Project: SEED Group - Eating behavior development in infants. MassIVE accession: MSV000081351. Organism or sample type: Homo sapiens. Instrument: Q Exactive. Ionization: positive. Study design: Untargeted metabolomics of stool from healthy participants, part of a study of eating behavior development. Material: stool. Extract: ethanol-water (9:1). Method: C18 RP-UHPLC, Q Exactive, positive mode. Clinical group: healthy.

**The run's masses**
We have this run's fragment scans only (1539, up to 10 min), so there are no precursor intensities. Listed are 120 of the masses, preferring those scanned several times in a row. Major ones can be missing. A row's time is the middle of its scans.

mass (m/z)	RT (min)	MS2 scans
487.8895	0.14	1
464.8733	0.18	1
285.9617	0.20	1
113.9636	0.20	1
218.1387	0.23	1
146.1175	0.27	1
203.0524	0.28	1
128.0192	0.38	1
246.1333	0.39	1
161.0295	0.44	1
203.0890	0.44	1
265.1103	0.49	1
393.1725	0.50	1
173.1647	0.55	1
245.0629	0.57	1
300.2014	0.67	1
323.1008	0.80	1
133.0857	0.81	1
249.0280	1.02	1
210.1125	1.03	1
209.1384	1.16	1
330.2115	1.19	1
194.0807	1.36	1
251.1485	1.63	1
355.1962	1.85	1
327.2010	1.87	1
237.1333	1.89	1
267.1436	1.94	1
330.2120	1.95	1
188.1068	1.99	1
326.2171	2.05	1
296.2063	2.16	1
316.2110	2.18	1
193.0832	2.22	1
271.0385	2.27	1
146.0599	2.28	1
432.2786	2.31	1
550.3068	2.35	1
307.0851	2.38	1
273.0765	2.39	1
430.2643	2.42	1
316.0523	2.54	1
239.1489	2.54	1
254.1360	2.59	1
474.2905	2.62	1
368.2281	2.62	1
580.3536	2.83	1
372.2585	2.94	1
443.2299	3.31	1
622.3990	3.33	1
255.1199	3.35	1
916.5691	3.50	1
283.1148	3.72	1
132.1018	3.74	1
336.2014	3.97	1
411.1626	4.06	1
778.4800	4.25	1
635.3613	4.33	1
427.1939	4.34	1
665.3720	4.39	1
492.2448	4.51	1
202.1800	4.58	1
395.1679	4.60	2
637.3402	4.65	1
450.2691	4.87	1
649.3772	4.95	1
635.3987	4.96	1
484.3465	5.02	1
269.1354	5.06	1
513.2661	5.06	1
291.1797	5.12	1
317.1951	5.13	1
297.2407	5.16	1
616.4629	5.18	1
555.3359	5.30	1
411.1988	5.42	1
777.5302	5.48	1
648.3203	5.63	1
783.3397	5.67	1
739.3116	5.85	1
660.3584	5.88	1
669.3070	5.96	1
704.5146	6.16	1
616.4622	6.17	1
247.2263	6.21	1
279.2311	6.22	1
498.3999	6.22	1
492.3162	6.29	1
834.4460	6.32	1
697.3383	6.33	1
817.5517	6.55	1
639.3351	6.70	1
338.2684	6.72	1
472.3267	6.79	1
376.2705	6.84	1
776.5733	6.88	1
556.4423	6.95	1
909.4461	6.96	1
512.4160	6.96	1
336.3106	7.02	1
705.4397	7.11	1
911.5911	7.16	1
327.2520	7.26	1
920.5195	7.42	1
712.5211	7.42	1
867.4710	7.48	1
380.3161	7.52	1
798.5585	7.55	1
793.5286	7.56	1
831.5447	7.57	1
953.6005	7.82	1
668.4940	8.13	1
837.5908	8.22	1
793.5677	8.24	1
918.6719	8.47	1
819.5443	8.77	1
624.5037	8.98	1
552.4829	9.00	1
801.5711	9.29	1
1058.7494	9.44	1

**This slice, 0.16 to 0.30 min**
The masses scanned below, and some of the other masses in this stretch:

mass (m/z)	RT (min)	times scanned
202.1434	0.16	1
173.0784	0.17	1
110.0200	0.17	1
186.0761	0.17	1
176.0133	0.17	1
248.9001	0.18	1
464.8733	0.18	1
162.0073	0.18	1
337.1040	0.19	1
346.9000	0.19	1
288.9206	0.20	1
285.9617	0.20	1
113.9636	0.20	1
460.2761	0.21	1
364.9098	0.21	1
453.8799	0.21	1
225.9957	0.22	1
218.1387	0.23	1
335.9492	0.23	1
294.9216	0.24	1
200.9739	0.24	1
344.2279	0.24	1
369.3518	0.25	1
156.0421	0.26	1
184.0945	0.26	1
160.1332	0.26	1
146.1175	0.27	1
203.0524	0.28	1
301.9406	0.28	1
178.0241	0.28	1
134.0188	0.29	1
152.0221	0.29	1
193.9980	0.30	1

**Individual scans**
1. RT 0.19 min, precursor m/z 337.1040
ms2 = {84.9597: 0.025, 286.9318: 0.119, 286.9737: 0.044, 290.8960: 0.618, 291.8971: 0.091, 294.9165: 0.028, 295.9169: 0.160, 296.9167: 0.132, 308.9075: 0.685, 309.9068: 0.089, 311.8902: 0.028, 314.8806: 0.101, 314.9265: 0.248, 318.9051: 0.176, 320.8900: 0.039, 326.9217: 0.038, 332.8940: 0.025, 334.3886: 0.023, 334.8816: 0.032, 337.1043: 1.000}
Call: The ion is C18H18NaO5+. Another ion of the same compound would help confirm this. Some main peaks are unassigned, so the spectrum may be mixed.

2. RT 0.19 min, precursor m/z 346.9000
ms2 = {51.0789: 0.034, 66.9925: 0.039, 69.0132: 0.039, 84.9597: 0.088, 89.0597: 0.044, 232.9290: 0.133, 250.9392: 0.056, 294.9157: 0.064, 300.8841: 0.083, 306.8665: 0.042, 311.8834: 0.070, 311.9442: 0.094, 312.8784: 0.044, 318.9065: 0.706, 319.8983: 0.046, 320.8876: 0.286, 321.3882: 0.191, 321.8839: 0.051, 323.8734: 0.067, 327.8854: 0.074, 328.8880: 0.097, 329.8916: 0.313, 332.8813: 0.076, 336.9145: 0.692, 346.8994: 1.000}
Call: Likely inorganic or metal-containing ion.

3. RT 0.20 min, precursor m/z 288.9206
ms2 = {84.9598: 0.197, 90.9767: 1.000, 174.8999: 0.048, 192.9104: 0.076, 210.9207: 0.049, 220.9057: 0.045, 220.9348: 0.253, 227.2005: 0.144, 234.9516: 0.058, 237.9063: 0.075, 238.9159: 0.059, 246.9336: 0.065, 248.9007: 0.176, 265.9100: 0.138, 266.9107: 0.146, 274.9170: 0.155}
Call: Likely inorganic or metal-containing ion.

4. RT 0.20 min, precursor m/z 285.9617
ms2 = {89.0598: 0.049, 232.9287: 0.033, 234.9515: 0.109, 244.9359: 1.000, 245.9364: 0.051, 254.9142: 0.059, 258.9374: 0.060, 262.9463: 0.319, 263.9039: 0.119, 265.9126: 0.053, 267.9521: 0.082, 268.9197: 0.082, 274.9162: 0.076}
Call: Likely inorganic or metal-containing ion.

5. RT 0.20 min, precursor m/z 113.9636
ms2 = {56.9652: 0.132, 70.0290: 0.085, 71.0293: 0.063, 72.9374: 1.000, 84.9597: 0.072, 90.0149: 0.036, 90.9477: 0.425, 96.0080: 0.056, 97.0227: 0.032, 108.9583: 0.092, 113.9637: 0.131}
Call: Probably not a sample metabolite as such: iron adduct ion, FeC2H4NO+.

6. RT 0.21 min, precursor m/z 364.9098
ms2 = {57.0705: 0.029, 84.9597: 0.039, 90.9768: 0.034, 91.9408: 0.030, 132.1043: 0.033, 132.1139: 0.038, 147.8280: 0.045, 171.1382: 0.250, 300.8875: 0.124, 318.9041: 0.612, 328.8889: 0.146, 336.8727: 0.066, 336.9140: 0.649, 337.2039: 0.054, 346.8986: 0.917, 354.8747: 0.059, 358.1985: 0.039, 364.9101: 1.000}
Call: Likely inorganic or metal-containing ion.

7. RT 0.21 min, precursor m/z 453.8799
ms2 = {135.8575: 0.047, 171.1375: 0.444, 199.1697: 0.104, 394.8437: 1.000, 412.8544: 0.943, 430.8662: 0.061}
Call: Likely inorganic or metal-containing ion.

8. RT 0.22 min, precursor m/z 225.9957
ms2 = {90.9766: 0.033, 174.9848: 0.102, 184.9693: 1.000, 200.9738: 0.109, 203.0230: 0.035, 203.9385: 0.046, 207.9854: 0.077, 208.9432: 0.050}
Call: Likely inorganic or metal-containing ion.

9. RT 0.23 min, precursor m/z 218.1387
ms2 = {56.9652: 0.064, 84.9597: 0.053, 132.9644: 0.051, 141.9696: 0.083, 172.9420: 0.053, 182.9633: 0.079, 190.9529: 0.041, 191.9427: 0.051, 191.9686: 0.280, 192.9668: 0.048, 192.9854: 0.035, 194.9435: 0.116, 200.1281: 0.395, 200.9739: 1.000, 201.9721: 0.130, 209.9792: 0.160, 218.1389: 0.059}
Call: The ion is C10H20NO4+. This scan alone may not settle the call. Some main peaks are unassigned, so the spectrum may be mixed.

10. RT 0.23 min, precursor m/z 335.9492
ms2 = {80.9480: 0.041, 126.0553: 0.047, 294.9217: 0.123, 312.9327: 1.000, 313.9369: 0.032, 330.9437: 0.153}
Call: Likely inorganic or metal-containing ion.

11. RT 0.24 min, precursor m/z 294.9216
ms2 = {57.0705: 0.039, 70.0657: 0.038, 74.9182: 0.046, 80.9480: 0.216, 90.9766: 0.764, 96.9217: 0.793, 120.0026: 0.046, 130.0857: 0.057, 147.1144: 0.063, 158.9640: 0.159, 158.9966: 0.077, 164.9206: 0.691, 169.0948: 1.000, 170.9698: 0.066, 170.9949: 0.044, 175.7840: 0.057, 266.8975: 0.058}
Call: Likely inorganic or metal-containing ion.

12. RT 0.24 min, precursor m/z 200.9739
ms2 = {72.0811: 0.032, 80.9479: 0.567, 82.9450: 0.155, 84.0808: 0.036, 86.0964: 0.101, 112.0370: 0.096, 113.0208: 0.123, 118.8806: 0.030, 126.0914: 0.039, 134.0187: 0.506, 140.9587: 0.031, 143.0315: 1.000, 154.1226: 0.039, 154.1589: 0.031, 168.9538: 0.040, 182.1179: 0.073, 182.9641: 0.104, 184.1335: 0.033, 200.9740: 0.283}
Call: Likely inorganic or metal-containing ion. This scan alone may not settle the call.

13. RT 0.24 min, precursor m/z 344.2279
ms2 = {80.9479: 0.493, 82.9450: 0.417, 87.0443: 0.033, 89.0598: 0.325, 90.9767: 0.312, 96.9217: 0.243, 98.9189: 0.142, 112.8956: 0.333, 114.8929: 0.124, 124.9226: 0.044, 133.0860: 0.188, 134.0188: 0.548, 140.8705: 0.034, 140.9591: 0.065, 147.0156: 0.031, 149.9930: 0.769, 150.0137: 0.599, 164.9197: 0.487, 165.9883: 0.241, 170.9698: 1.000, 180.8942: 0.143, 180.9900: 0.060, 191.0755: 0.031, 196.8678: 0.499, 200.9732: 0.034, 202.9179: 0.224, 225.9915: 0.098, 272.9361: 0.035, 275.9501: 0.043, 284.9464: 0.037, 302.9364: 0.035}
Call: Ion formula probably C14H34NO8+. This scan alone may not settle the call. Some main peaks are unassigned, so the spectrum may be mixed.

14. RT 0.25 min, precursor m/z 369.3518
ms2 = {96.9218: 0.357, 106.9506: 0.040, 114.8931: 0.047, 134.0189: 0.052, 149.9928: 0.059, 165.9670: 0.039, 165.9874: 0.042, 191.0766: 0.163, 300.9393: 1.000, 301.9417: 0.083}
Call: The ion is C27H45+. This scan alone may not settle the call. Some main peaks are unassigned, so the spectrum may be mixed.

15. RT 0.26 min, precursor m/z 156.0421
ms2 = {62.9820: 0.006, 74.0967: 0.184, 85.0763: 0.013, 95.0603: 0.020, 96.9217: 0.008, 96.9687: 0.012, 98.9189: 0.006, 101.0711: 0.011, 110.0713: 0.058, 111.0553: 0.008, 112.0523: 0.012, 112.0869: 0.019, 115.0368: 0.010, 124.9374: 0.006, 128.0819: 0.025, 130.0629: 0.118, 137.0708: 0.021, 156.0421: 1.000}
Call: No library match. No confident formula.

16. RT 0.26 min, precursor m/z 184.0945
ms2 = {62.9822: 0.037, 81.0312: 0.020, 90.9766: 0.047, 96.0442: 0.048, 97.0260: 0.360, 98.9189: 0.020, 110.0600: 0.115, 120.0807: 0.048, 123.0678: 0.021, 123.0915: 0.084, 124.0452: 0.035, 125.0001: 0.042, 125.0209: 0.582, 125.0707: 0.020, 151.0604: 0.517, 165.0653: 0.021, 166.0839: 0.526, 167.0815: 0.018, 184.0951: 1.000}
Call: C7H15NNaO3+; most likely C7H15NO3 as [M+Na]+. No structure assigned. Likely class: Carboxylic acids and derivatives.
Peaks:
- 96.0442 = C5H6NO+
- 97.0260 = C3H6NaO2+
- 110.0600 = C6H8NO+
- 125.0209 = C4H6NaO3+
- 166.0839 = C7H13NNaO2+
- 184.0951 = C7H15NNaO3+ (precursor)

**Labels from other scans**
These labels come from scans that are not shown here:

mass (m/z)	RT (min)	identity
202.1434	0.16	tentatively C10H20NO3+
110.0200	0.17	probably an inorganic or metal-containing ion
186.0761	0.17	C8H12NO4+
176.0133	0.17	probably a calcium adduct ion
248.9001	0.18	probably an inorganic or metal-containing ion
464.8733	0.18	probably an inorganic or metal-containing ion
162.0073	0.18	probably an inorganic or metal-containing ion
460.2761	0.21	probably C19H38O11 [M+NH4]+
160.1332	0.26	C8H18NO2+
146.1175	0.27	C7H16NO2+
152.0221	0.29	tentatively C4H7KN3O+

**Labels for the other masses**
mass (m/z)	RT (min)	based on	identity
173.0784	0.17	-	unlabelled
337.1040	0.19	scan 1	probably C18H18NaO5+ (the spectrum may be mixed)
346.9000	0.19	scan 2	probably an inorganic or metal-containing ion
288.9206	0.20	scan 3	probably an inorganic or metal-containing ion
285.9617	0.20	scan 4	probably an inorganic or metal-containing ion
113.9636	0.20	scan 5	probably an iron adduct ion
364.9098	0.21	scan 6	probably an inorganic or metal-containing ion
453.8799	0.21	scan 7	probably an inorganic or metal-containing ion
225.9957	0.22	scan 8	probably an inorganic or metal-containing ion
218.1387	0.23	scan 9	probably C10H20NO4+ (the spectrum may be mixed)
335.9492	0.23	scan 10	probably an inorganic or metal-containing ion
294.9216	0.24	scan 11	probably an inorganic or metal-containing ion
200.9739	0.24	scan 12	probably an inorganic or metal-containing ion
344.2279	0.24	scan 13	tentatively C14H34NO8+ (the spectrum may be mixed)
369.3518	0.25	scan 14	probably C27H45+ (the spectrum may be mixed)
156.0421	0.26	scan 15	unlabelled
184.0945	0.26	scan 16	probably C7H15NO3 [M+Na]+
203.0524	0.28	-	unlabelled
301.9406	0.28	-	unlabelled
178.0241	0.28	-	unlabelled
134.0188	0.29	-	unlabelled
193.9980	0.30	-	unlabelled